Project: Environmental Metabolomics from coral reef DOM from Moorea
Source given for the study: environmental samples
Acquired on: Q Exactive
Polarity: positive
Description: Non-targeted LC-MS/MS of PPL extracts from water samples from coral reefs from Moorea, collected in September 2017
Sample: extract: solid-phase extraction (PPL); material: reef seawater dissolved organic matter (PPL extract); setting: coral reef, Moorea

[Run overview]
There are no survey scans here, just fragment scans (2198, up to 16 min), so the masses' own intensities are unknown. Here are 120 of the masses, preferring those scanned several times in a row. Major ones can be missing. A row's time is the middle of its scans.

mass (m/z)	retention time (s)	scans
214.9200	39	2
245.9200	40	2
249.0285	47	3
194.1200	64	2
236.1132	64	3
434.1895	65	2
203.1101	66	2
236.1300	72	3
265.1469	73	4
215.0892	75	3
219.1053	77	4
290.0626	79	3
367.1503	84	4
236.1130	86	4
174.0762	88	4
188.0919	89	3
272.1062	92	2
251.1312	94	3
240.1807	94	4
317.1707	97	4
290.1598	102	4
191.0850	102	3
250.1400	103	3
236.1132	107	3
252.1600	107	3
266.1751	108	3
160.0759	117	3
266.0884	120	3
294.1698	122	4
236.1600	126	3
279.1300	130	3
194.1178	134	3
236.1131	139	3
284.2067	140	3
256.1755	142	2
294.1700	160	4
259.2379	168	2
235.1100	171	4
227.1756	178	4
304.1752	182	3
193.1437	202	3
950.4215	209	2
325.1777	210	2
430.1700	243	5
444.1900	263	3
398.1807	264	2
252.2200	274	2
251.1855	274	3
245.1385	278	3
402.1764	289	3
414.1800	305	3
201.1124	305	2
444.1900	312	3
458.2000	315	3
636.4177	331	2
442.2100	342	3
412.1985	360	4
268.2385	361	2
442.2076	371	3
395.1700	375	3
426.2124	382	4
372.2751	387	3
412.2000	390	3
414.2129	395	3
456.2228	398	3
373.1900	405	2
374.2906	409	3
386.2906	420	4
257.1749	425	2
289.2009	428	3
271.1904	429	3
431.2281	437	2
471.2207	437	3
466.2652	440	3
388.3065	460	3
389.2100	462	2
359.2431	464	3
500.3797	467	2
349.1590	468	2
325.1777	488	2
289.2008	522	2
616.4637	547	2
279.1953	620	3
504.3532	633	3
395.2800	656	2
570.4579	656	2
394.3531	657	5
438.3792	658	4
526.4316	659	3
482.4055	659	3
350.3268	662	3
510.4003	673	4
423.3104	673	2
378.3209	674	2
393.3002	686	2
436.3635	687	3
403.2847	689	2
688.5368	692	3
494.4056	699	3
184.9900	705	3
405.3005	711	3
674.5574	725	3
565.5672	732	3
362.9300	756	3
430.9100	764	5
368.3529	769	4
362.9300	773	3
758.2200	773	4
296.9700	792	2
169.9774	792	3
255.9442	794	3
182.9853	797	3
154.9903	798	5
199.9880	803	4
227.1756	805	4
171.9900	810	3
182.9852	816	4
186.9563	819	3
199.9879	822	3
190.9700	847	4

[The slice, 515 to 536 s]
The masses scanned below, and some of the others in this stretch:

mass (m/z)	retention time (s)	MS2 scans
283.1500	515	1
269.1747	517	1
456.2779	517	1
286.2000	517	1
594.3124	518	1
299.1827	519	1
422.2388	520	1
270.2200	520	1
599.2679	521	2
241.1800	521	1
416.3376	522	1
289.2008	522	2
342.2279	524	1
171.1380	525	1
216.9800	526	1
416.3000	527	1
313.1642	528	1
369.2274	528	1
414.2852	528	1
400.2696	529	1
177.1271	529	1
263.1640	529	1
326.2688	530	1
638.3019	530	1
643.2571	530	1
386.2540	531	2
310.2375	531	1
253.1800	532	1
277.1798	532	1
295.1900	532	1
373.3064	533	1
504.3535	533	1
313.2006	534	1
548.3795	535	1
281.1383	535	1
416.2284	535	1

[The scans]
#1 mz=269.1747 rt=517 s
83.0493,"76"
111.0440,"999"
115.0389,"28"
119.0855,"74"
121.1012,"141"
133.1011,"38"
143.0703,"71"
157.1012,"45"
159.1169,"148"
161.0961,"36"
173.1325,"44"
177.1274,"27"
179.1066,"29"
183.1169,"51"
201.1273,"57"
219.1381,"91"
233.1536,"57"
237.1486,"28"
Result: Likely formula C15H24O4 ([M+H]+, ion C15H25O4+). Confidence 0.75.
Fragment ions: m/z 83.0493 C5H7O+; m/z 111.0440 C6H7O2+; m/z 119.0855 C9H11+; m/z 121.1012 C9H13+; m/z 143.0703 C7H11O3+; m/z 157.1012 C12H13+; m/z 159.1169 C12H15+; m/z 173.1325 C13H17+; m/z 183.1169 C14H15+; m/z 201.1273 C14H17O+; m/z 219.1381 C14H19O2+; m/z 233.1536 C15H21O2+ (loss of 2 H2O)

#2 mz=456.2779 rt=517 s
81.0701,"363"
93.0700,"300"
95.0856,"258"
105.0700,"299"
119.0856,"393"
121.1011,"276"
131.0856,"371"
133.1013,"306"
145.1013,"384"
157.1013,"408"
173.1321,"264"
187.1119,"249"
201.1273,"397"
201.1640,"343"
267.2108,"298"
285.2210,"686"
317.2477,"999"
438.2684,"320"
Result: Ion formula probably C24H42NO5S+. Confidence 0.78.
Fragment ions: m/z 81.0701 C6H9+; m/z 93.0700 C7H9+; m/z 95.0856 C7H11+; m/z 105.0700 C8H9+; m/z 119.0856 C9H11+; m/z 121.1011 C9H13+; m/z 131.0856 C10H11+; m/z 133.1013 C10H13+; m/z 145.1013 C11H13+; m/z 157.1013 C12H13+; m/z 173.1321 C13H17+; m/z 187.1119 C13H15O+; m/z 201.1273 C14H17O+; m/z 201.1640 C15H21+; m/z 285.2210 C20H29O+; m/z 317.2477 C21H33O2+; m/z 438.2684 C24H40NO4S+ (loss of H2O)

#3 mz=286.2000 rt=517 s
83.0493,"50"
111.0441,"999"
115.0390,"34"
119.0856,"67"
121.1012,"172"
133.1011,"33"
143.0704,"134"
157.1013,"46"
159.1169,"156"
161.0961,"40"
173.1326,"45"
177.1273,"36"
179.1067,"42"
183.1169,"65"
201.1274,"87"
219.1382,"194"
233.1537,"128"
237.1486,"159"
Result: Likely formula C15H24O4 ([M+NH4]+, ion C15H28NO4+). Confidence 0.99.
Fragment ions: m/z 83.0493 C5H7O+; m/z 111.0441 C6H7O2+; m/z 119.0856 C9H11+; m/z 121.1012 C9H13+; m/z 143.0704 C7H11O3+; m/z 157.1013 C12H13+; m/z 159.1169 C12H15+; m/z 173.1326 C13H17+; m/z 183.1169 C14H15+; m/z 201.1274 C14H17O+; m/z 219.1382 C14H19O2+; m/z 233.1537 C15H21O2+ (loss of 2 H2O + NH3); m/z 237.1486 C14H21O3+

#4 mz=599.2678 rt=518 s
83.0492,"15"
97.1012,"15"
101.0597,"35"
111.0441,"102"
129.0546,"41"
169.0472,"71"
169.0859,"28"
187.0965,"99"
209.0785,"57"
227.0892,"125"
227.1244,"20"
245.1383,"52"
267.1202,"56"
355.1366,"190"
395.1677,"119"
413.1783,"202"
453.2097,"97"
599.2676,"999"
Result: Likely formula C27H44O13 ([M+Na]+, ion C27H44NaO13+). Confidence 0.99.
Fragment ions: m/z 83.0492 C5H7O+; m/z 97.1012 C7H13+; m/z 101.0597 C5H9O2+; m/z 111.0441 C6H7O2+; m/z 129.0546 C6H9O3+; m/z 169.0472 C6H10NaO4+; m/z 169.0859 C9H13O3+; m/z 187.0965 C9H15O4+; m/z 209.0785 C9H14NaO4+; m/z 227.0892 C9H16NaO5+; m/z 245.1383 C12H21O5+; m/z 267.1202 C12H20NaO5+; m/z 355.1366 C15H24NaO8+; m/z 395.1677 C18H28NaO8+; m/z 413.1783 C18H30NaO9+; m/z 453.2097 C21H34NaO9+; m/z 599.2676 precursor

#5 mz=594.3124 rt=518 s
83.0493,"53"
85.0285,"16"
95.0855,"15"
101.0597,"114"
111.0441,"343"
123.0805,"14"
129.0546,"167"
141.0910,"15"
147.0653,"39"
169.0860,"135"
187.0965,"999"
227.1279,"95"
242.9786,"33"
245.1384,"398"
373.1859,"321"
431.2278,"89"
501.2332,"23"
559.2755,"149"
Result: Comes out with scan 4, and the two masses fit one molecule, C27H44O13, as [M+Na]+ there and [M+NH4]+ here. The ion is then C27H48NO13+.
Fragment ions: m/z 83.0493 C5H7O+; m/z 101.0597 C5H9O2+; m/z 111.0441 C6H7O2+; m/z 129.0546 C6H9O3+; m/z 169.0860 C9H13O3+; m/z 187.0965 C9H15O4+; m/z 227.1279 C12H19O4+; m/z 245.1384 C12H21O5+; m/z 373.1859 C18H29O8+; m/z 431.2278 C21H35O9+; m/z 559.2755 C27H43O12+ (loss of H2O + NH3)

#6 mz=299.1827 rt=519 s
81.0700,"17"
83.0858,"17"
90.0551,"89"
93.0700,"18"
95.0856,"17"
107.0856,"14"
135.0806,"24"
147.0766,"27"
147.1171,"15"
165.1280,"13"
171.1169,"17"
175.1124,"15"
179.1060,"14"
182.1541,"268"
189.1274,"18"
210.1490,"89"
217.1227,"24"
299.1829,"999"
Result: Composition C14H28NaO5+; not identified further. Another ion of the same compound would help confirm this.

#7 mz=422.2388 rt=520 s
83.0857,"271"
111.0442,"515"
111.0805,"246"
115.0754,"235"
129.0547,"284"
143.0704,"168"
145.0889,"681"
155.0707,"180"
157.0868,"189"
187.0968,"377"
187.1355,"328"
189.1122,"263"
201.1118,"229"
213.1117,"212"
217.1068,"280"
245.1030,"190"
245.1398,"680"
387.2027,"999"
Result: Ion formula probably C19H36NO9+. Confidence 0.84.
Fragment ions: m/z 83.0857 C6H11+; m/z 111.0442 C6H7O2+; m/z 111.0805 C7H11O+; m/z 115.0754 C6H11O2+; m/z 129.0547 C6H9O3+; m/z 143.0704 C7H11O3+; m/z 155.0707 C8H11O3+; m/z 157.0868 C8H13O3+; m/z 187.0968 C9H15O4+; m/z 187.1355 C13H17N+•; m/z 189.1122 C9H17O4+; m/z 201.1118 C10H17O4+; m/z 213.1117 C11H17O4+; m/z 217.1068 C10H17O5+; m/z 245.1030 C11H17O6+; m/z 387.2027 C19H31O8+ (loss of H2O + NH3)

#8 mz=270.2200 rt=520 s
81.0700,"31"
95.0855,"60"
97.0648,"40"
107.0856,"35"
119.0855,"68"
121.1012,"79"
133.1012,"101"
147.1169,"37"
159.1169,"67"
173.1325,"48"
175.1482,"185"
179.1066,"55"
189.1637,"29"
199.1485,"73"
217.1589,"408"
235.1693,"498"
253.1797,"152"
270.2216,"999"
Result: Small ions: 173.1325 C13H17+, 159.1169 C12H15+, 147.1169 C11H15+, 133.1012 C10H13+, 121.1012 C9H13+, 119.0855 C9H11+, 107.0856 C8H11+, 95.0855 C7H11+, 81.0700 C6H9+. No formula scored well. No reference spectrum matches.

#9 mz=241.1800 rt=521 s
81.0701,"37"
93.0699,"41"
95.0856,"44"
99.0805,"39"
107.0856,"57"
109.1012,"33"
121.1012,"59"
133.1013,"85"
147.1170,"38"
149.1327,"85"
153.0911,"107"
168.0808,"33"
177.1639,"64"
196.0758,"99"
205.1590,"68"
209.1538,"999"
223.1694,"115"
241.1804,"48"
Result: Composition C14H25O3+; not identified further. Confidence 1.00.
Fragment ions: m/z 93.0699 C7H9+; m/z 95.0856 C7H11+; m/z 107.0856 C8H11+; m/z 121.1012 C9H13+; m/z 149.1327 C11H17+ (loss of C3H8O3); m/z 153.0911 C9H13O2+ (loss of C5H12O); m/z 177.1639 C13H21+ (loss of CH2O2 + H2O); m/z 205.1590 C14H21O+ (loss of 2 H2O); m/z 209.1538 C13H21O2+ (loss of CH4O); m/z 223.1694 C14H23O2+ (loss of H2O); m/z 241.1804 precursor

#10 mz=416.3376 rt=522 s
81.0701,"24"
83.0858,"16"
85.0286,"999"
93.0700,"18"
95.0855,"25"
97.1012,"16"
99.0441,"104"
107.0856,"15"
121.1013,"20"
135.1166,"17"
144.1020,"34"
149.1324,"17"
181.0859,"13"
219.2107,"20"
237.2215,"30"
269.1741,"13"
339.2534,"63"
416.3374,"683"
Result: Level 3: CAR 16:0;O | C23H45NO5 | [M+H]+.
Fragment ions: m/z 85.0286 C4H5O2+; m/z 99.0441 C5H7O2+; m/z 339.2534 C20H35O4+; m/z 416.3374 precursor

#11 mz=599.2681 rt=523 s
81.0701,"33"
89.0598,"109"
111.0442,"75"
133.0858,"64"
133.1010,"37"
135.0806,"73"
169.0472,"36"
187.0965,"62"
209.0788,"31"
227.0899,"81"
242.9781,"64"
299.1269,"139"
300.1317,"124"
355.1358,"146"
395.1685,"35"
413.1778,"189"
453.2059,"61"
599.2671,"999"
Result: Likely formula C27H44O13 ([M+Na]+, ion C27H44NaO13+). Confidence 0.77.
Fragment ions: m/z 81.0701 C6H9+; m/z 89.0598 C4H9O2+; m/z 111.0442 C6H7O2+; m/z 133.0858 C6H13O3+; m/z 133.1010 C10H13+; m/z 135.0806 C9H11O+; m/z 169.0472 C6H10NaO4+; m/z 187.0965 C9H15O4+; m/z 209.0788 C9H14NaO4+; m/z 227.0899 C9H16NaO5+; m/z 355.1358 C15H24NaO8+; m/z 395.1685 C18H28NaO8+; m/z 413.1778 C18H30NaO9+; m/z 599.2671 precursor

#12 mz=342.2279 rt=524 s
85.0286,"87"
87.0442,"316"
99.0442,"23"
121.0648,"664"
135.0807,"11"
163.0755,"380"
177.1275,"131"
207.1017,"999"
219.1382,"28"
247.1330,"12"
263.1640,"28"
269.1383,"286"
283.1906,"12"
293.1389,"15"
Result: Likely formula C18H28O5 ([M+NH4]+, ion C18H32NO5+). Confidence 0.99. Likely class: Benzene and substituted derivatives.
Structure candidates for C18H28O5 [M+NH4]+, most likely first: Cc1cc(CCC(=O)OCCOCCO)cc(C(C)(C)C)c1O (in silico): 17%; not listed: 83%
Fragment ions: m/z 85.0286 C4H5O2+; m/z 87.0442 C4H7O2+; m/z 121.0648 C8H9O+; m/z 163.0755 C10H11O2+; m/z 177.1275 C12H17O+; m/z 269.1383 C14H21O5+ (loss of C4H11N)

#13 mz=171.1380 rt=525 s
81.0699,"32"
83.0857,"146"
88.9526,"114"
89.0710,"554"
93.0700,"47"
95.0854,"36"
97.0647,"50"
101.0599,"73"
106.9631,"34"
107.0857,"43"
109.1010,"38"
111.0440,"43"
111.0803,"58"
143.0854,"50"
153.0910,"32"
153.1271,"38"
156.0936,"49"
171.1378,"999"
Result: Likely formula C10H18O2 ([M+H]+, ion C10H19O2+).

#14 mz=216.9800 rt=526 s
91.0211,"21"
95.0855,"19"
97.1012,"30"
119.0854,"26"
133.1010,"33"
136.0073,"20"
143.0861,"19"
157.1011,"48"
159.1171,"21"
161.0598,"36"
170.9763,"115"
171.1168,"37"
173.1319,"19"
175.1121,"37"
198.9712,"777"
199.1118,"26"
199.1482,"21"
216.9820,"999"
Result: Likely formula C9H6Cl2O2 ([M+H]+, ion C9H7Cl2O2+). Confidence 0.85.
Fragment ions: m/z 170.9763 C8H5Cl2+ (loss of CH2O2); m/z 198.9712 C9H5Cl2O+ (loss of H2O); m/z 216.9820 precursor

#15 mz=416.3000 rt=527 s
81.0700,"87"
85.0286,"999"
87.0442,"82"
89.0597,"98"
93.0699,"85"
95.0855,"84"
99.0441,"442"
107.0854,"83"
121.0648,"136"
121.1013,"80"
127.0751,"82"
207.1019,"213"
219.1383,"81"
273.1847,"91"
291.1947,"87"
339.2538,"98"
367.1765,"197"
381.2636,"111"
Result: Likely formula C22H38O6 ([M+NH4]+, ion C22H42NO6+). This scan alone may not settle the call. Confidence 0.83.
Fragment ions: m/z 81.0700 C6H9+; m/z 85.0286 C4H5O2+; m/z 87.0442 C4H7O2+; m/z 93.0699 C7H9+; m/z 95.0855 C7H11+; m/z 99.0441 C5H7O2+; m/z 107.0854 C8H11+; m/z 121.0648 C8H9O+; m/z 121.1013 C9H13+; m/z 127.0751 C7H11O2+; m/z 207.1019 C12H15O3+; m/z 219.1383 C14H19O2+; m/z 339.2538 C20H35O4+ (loss of C2H7NO2); m/z 381.2636 C22H37O5+ (loss of H2O + NH3)

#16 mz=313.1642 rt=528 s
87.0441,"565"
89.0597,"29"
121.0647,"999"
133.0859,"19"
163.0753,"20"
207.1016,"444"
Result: Likely formula C16H24O6 ([M+H]+, ion C16H25O6+). Confidence 0.85.
Structure candidates for C16H24O6 [M+H]+, most likely first: COc1ccc(CCC(=O)OCCOCCOCCO)cc1 (in silico): 16%; not listed: 84%
Fragment ions: m/z 87.0441 C4H7O2+; m/z 121.0647 C8H9O+; m/z 207.1016 C12H15O3+

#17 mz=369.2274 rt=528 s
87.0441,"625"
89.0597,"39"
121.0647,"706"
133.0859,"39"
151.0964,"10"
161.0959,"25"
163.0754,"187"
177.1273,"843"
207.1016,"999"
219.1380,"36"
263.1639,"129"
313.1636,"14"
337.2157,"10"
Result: Composition C20H33O6+; not identified further. Confidence 1.00. Likely class: Benzene and substituted derivatives.
Fragment ions: m/z 87.0441 C4H7O2+; m/z 121.0647 C8H9O+; m/z 163.0754 C10H11O2+; m/z 177.1273 C12H17O+; m/z 207.1016 C12H15O3+; m/z 263.1639 C16H23O3+

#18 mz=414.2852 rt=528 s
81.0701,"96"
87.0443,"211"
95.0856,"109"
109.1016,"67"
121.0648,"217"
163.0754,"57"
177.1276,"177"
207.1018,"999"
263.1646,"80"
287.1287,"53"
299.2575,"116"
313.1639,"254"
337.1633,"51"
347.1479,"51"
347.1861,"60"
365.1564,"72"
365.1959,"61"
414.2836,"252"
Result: Likely formula C22H36O6 ([M+NH4]+, ion C22H40NO6+). Confidence 0.80.
Structure candidates for C22H36O6 [M+NH4]+, most likely first: CCOCCOCCOCCOC(=O)CCc1cc(C)c(O)c(C(C)(C)C)c1 (in silico): 16%; not listed: 84%
Fragment ions: m/z 81.0701 C6H9+; m/z 87.0443 C4H7O2+; m/z 95.0856 C7H11+; m/z 109.1016 C8H13+; m/z 121.0648 C8H9O+; m/z 163.0754 C10H11O2+; m/z 177.1276 C12H17O+; m/z 207.1018 C12H15O3+; m/z 299.2575 C18H35O3+; m/z 313.1639 C16H25O6+; m/z 414.2836 precursor

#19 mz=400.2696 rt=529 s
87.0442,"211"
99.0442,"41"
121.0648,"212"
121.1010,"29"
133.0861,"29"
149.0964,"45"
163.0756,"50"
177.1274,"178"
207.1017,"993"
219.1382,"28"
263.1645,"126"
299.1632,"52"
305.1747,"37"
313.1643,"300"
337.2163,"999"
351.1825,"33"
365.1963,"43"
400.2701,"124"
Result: Ion formula probably C21H38NO6+. Confidence 0.89.
Fragment ions: m/z 87.0442 C4H7O2+; m/z 99.0442 C5H7O2+; m/z 121.0648 C8H9O+; m/z 149.0964 C10H13O+; m/z 163.0756 C10H11O2+; m/z 177.1274 C12H17O+; m/z 207.1017 C12H15O3+; m/z 313.1643 C16H25O6+ (loss of C5H13N); m/z 400.2701 precursor

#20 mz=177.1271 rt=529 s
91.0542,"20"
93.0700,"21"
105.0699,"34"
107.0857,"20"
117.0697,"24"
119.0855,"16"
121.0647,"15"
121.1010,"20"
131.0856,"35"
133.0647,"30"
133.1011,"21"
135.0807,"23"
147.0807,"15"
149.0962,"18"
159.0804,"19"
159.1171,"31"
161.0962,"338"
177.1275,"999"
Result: Composition C12H17O+; not identified further. Confidence 0.97.
Fragment ions: m/z 91.0542 C7H7+ (loss of C5H10O); m/z 93.0700 C7H9+ (loss of C5H8O); m/z 105.0699 C8H9+ (loss of C4H8O); m/z 107.0857 C8H11+ (loss of C4H6O); m/z 117.0697 C9H9+ (loss of C3H8O); m/z 119.0855 C9H11+ (loss of C3H6O); m/z 121.0647 C8H9O+ (loss of C4H8); m/z 121.1010 C9H13+ (loss of C3H4O); m/z 131.0856 C10H11+ (loss of C2H6O); m/z 133.0647 C9H9O+ (loss of C3H8); m/z 133.1011 C10H13+ (loss of C2H4O); m/z 135.0807 C9H11O+ (loss of C3H6); m/z 147.0807 C10H11O+ (loss of C2H6); m/z 149.0962 C10H13O+ (loss of C2H4); m/z 159.1171 C12H15+ (loss of H2O); m/z 161.0962 C11H13O+ (loss of CH4); m/z 177.1275 precursor

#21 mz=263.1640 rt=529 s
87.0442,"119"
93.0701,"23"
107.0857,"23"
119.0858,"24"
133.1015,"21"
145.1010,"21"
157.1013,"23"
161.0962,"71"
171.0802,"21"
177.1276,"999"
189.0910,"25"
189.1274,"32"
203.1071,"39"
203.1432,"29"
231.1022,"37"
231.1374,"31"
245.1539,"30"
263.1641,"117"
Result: Composition C16H23O3+; not identified further. Confidence 1.00.
Fragment ions: m/z 87.0442 C4H7O2+; m/z 161.0962 C11H13O+; m/z 177.1276 C12H17O+ (loss of C4H6O2); m/z 263.1641 precursor

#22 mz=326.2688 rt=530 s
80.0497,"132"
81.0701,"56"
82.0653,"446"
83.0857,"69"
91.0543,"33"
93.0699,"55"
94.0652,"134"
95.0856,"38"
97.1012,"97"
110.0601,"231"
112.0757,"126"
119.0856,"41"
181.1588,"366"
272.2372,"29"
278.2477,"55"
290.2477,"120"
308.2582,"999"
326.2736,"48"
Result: Composition C19H36NO3+; not identified further. Confidence 0.99.
Fragment ions: m/z 80.0497 C5H6N+; m/z 81.0701 C6H9+; m/z 82.0653 C5H8N+; m/z 83.0857 C6H11+; m/z 93.0699 C7H9+; m/z 94.0652 C6H8N+; m/z 97.1012 C7H13+; m/z 110.0601 C6H8NO+; m/z 112.0757 C6H10NO+; m/z 119.0856 C9H11+; m/z 181.1588 C12H21O+; m/z 278.2477 C18H32NO+ (loss of CH4O2); m/z 290.2477 C19H32NO+ (loss of 2 H2O); m/z 308.2582 C19H34NO2+ (loss of H2O)

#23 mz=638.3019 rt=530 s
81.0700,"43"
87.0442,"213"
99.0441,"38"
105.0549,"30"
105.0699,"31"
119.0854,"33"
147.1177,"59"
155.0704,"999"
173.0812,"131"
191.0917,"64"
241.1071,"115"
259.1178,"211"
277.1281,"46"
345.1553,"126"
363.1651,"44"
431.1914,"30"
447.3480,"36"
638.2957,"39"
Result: Likely CC(O)CC(=O)OC(C)CC(=O)OC(C)CC(=O)OC(C)CC(=O)OC(C)CC(=O)OC(C)CC(=O)OC(C)CC(=O)O (C28H44O15, [M+NH4]+). Confidence 0.74.
Structure candidates for C28H44O15 [M+NH4]+, most likely first: CC(O)CC(=O)OC(C)CC(=O)OC(C)CC(=O)OC(C)CC(=O)OC(C)CC(=O)OC(C)CC(=O)OC(C)CC(=O)O: 74%; not listed: 26%
Fragment ions: m/z 81.0700 C6H9+; m/z 87.0442 C4H7O2+; m/z 147.1177 C11H15+; m/z 155.0704 C8H11O3+; m/z 173.0812 C8H13O4+; m/z 191.0917 C8H15O5+; m/z 241.1071 C12H17O5+; m/z 259.1178 C12H19O6+; m/z 277.1281 C12H21O7+; m/z 345.1553 C16H25O8+; m/z 363.1651 C16H27O9+; m/z 638.2957 precursor

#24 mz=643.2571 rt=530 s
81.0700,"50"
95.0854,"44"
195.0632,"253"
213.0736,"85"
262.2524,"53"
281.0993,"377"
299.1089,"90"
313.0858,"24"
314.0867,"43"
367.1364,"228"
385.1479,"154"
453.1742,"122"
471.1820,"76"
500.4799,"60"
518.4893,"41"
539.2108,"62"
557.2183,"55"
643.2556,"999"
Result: Appears at about the same time as scan 23, and the two masses fit one molecule, C28H44O15, as [M+NH4]+ there and [M+Na]+ here. [M+Na]+ of C28H44O15; best candidate, uncertain: CC(O)CC(=O)OC(C)CC(=O)OC(C)CC(=O)OC(C)CC(=O)OC(C)CC(=O)OC(C)CC(=O)OC(C)CC(=O)O. Confidence 0.52.
Structure candidates for C28H44O15 [M+Na]+, most likely first: CC(O)CC(=O)OC(C)CC(=O)OC(C)CC(=O)OC(C)CC(=O)OC(C)CC(=O)OC(C)CC(=O)OC(C)CC(=O)O: 52%; not listed: 48%
Fragment ions: m/z 81.0700 C6H9+; m/z 95.0854 C7H11+; m/z 195.0632 C8H12NaO4+; m/z 213.0736 C8H14NaO5+; m/z 281.0993 C12H18NaO6+; m/z 313.0858 C21H13O3+; m/z 367.1364 C16H24NaO8+; m/z 385.1479 C16H26NaO9+; m/z 453.1742 C20H30NaO10+; m/z 539.2108 C24H36NaO12+; m/z 643.2556 precursor

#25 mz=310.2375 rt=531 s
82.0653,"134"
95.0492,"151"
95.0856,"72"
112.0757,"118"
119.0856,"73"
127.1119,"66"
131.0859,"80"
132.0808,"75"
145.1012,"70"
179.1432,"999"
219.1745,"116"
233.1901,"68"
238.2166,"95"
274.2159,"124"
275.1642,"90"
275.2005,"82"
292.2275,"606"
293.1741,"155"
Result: Composition C18H32NO3+; not identified further. Confidence 0.94.
Structure candidates for C18H31NO3 [M+H]+, most likely first: CCCCCCCc1ccc(CCC=CC(O)C(N)CO)o1 (in silico): 10%; not listed: 90%
Fragment ions: m/z 82.0653 C5H8N+; m/z 95.0492 C6H7O+; m/z 95.0856 C7H11+; m/z 112.0757 C6H10NO+; m/z 119.0856 C9H11+; m/z 127.1119 C8H15O+; m/z 131.0859 C10H11+; m/z 132.0808 C9H10N+; m/z 145.1012 C11H13+; m/z 179.1432 C12H19O+; m/z 219.1745 C15H23O+ (loss of C3H9NO2); m/z 233.1901 C16H25O+ (loss of C2H7NO2); m/z 238.2166 C15H28NO+ (loss of C3H4O2); m/z 274.2159 C18H28NO+ (loss of 2 H2O); m/z 275.2005 C18H27O2+ (loss of H2O + NH3); m/z 292.2275 C18H30NO2+ (loss of H2O)

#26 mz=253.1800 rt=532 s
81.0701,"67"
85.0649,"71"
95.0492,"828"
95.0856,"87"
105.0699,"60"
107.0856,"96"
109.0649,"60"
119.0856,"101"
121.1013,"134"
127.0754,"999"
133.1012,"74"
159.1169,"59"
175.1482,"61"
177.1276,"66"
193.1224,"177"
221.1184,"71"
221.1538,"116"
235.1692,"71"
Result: Likely formula C15H24O3 ([M+H]+, ion C15H25O3+). Confidence 0.89.
Fragment ions: m/z 81.0701 C6H9+; m/z 85.0649 C5H9O+; m/z 95.0492 C6H7O+; m/z 95.0856 C7H11+; m/z 105.0699 C8H9+; m/z 107.0856 C8H11+; m/z 109.0649 C7H9O+; m/z 119.0856 C9H11+; m/z 121.1013 C9H13+; m/z 127.0754 C7H11O2+; m/z 133.1012 C10H13+; m/z 159.1169 C12H15+; m/z 175.1482 C13H19+ (loss of C2H6O3); m/z 177.1276 C12H17O+ (loss of C3H8O2); m/z 193.1224 C12H17O2+ (loss of C3H8O); m/z 221.1538 C14H21O2+ (loss of CH4O); m/z 235.1692 C15H23O2+ (loss of H2O)

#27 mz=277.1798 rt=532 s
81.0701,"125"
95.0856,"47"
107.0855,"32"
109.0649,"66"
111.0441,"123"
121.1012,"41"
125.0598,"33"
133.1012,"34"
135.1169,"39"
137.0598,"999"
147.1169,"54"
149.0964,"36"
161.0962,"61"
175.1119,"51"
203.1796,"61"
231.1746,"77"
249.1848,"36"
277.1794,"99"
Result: Composition C17H25O3+; not identified further. May be an in-source fragment. Confidence 1.00.
Fragment ions: m/z 81.0701 C6H9+; m/z 95.0856 C7H11+; m/z 109.0649 C7H9O+; m/z 111.0441 C6H7O2+; m/z 121.1012 C9H13+; m/z 137.0598 C8H9O2+; m/z 147.1169 C11H15+; m/z 161.0962 C11H13O+; m/z 175.1119 C12H15O+; m/z 203.1796 C15H23+ (loss of C2H2O3); m/z 231.1746 C16H23O+ (loss of CH2O2); m/z 277.1794 precursor

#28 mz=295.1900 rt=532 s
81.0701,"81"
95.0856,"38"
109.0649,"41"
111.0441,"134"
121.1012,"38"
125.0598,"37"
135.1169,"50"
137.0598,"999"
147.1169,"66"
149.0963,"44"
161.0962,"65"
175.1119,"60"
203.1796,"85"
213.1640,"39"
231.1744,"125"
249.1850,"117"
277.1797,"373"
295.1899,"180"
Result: Likely formula C17H26O4 ([M+H]+, ion C17H27O4+). Confidence 0.85.
Fragment ions: m/z 81.0701 C6H9+; m/z 109.0649 C7H9O+; m/z 111.0441 C6H7O2+; m/z 135.1169 C10H15+; m/z 137.0598 C8H9O2+; m/z 147.1169 C11H15+; m/z 149.0963 C10H13O+; m/z 161.0962 C11H13O+; m/z 175.1119 C12H15O+; m/z 203.1796 C15H23+ (loss of C2H4O4); m/z 231.1744 C16H23O+ (loss of CH2O2 + H2O); m/z 249.1850 C16H25O2+ (loss of CH2O2); m/z 277.1797 C17H25O3+ (loss of H2O); m/z 295.1899 precursor

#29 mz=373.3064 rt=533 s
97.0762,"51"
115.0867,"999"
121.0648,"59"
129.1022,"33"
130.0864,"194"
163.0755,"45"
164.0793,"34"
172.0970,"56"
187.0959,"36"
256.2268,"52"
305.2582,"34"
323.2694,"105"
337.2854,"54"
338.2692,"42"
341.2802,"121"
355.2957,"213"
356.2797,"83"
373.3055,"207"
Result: Likely formula C20H40N2O4 ([M+H]+, ion C20H41N2O4+). Confidence 0.99. Likely class: Carboxylic acids and derivatives.
Structure candidates for C20H40N2O4 [M+H]+, most likely first: CCCCCCCCCCCCC(O)CC(=O)NC(CCCN)C(=O)O (in silico): 6%; not listed: 94%
Fragment ions: m/z 97.0762 C5H9N2+; m/z 115.0867 C5H11N2O+; m/z 121.0648 C8H9O+; m/z 130.0864 C6H12NO2+; m/z 163.0755 C10H11O2+; m/z 172.0970 C8H14NO3+; m/z 256.2268 C15H30NO2+; m/z 323.2694 C19H35N2O2+; m/z 337.2854 C20H37N2O2+ (loss of 2 H2O); m/z 338.2692 C20H36NO3+ (loss of H2O + NH3); m/z 341.2802 C19H37N2O3+ (loss of CH4O); m/z 355.2957 C20H39N2O3+ (loss of H2O); m/z 356.2797 C20H38NO4+ (loss of NH3); m/z 373.3055 precursor

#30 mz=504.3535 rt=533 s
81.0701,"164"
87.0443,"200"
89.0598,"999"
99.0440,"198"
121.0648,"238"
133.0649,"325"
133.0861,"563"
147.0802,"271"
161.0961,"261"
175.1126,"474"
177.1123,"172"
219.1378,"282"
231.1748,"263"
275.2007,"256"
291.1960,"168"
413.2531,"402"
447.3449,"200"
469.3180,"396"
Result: Likely formula C26H46O8 ([M+NH4]+, ion C26H50NO8+). Confidence 0.94.
Fragment ions: m/z 81.0701 C6H9+; m/z 87.0443 C4H7O2+; m/z 89.0598 C4H9O2+; m/z 99.0440 C5H7O2+; m/z 121.0648 C8H9O+; m/z 133.0649 C9H9O+; m/z 133.0861 C6H13O3+; m/z 147.0802 C10H11O+; m/z 161.0961 C11H13O+; m/z 175.1126 C12H15O+; m/z 177.1123 C8H17O4+; m/z 219.1378 C14H19O2+; m/z 231.1748 C16H23O+; m/z 275.2007 C18H27O2+; m/z 469.3180 C26H45O7+ (loss of H2O + NH3)

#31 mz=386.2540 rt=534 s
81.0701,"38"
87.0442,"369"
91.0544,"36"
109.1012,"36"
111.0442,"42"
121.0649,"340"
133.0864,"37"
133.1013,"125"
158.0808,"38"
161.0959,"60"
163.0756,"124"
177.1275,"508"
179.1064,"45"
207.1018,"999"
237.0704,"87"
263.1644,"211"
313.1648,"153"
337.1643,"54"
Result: Likely Cc1cc(CCC(=O)OCCOCCOCCO)cc(C(C)(C)C)c1O (C20H32O6, [M+NH4]+). Confidence 0.77. Likely class: Benzene and substituted derivatives.
Structure candidates for C20H32O6 [M+NH4]+, most likely first: Cc1cc(CCC(=O)OCCOCCOCCO)cc(C(C)(C)C)c1O: 77%; not listed: 23%
Fragment ions: m/z 87.0442 C4H7O2+; m/z 111.0442 C6H7O2+; m/z 121.0649 C8H9O+; m/z 133.1013 C10H13+; m/z 161.0959 C11H13O+; m/z 163.0756 C10H11O2+; m/z 177.1275 C12H17O+ (piece *Cc1cc(C)c(O)c(C(C)(C)C)c1); m/z 179.1064 C11H15O2+; m/z 207.1018 C12H15O3+; m/z 313.1648 C16H25O6+ (piece *c1cc(CCC(=O)OCCOCCOCCO)cc(C)c1O)

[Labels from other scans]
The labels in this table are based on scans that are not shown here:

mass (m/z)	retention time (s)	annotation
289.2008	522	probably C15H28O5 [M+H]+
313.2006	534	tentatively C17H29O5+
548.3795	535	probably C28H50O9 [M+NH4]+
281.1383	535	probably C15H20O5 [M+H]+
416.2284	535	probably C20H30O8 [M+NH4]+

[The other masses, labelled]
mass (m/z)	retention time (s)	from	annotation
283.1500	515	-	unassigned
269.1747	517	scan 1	probably C15H24O4 [M+H]+
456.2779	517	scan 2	tentatively C24H42NO5S+
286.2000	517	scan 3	probably C15H24O4 [M+NH4]+
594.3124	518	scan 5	probably C27H44O13 [M+NH4]+
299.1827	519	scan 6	probably C14H28NaO5+
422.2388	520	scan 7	tentatively C19H36NO9+
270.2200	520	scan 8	unassigned
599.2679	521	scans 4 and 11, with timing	probably [M+Na]+ of the molecule that gives 594.3124 (C27H44O13)
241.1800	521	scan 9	C14H25O3+
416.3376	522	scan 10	CAR 16:0;O, C23H45NO5 [M+H]+
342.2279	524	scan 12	probably C18H28O5 [M+NH4]+
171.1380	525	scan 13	probably C10H18O2 [M+H]+
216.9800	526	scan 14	probably C9H6Cl2O2 [M+H]+
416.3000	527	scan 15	probably C22H38O6 [M+NH4]+
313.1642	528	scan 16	probably C16H24O6 [M+H]+
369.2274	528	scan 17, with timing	probably [M+H]+ of the molecule that gives 386.2540 (likely Cc1cc(CCC(=O)OCCOCCOCCO)cc(C(C)(C)C)c1O), usually a lab contaminant
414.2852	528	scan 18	probably C22H36O6 [M+NH4]+
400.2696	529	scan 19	tentatively C21H38NO6+
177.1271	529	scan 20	C12H17O+
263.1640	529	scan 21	C16H23O3+
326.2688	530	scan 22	C19H36NO3+
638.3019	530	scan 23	likely CC(O)CC(=O)OC(C)CC(=O)OC(C)CC(=O)OC(C)CC(=O)OC(C)CC(=O)OC(C)CC(=O)OC(C)CC(=O)O, C28H44O15 [M+NH4]+, usually a lab contaminant
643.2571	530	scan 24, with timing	probably [M+Na]+ of the molecule that gives 638.3019 (C28H44O15), usually a lab contaminant
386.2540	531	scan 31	likely Cc1cc(CCC(=O)OCCOCCOCCO)cc(C(C)(C)C)c1O, C20H32O6 [M+NH4]+, usually a lab contaminant
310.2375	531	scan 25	C18H32NO3+
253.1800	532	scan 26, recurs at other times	probably C15H24O3 [M+H]+ (perhaps background, or a peak's tail)
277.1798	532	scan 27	C17H25O3+
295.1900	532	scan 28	probably C17H26O4 [M+H]+
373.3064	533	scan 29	probably C20H40N2O4 [M+H]+
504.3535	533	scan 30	probably C26H46O8 [M+NH4]+

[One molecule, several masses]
- At 518 s, 2 masses probably come from one molecule, C27H44O13: 594.3124 [M+NH4]+ and 599.2679 [M+Na]+.
- At 530 s, 2 masses probably come from one molecule, likely CC(O)CC(=O)OC(C)CC(=O)OC(C)CC(=O)OC(C)CC(=O)OC(C)CC(=O)OC(C)CC(=O)OC(C)CC(=O)O (C28H44O15), usually a lab contaminant: 638.3019 [M+NH4]+ and 643.2571 [M+Na]+.
- At 531 s, 2 masses probably come from one molecule, likely Cc1cc(CCC(=O)OCCOCCOCCO)cc(C(C)(C)C)c1O (C20H32O6), usually a lab contaminant: 386.2540 [M+NH4]+ and 369.2274 [M+H]+.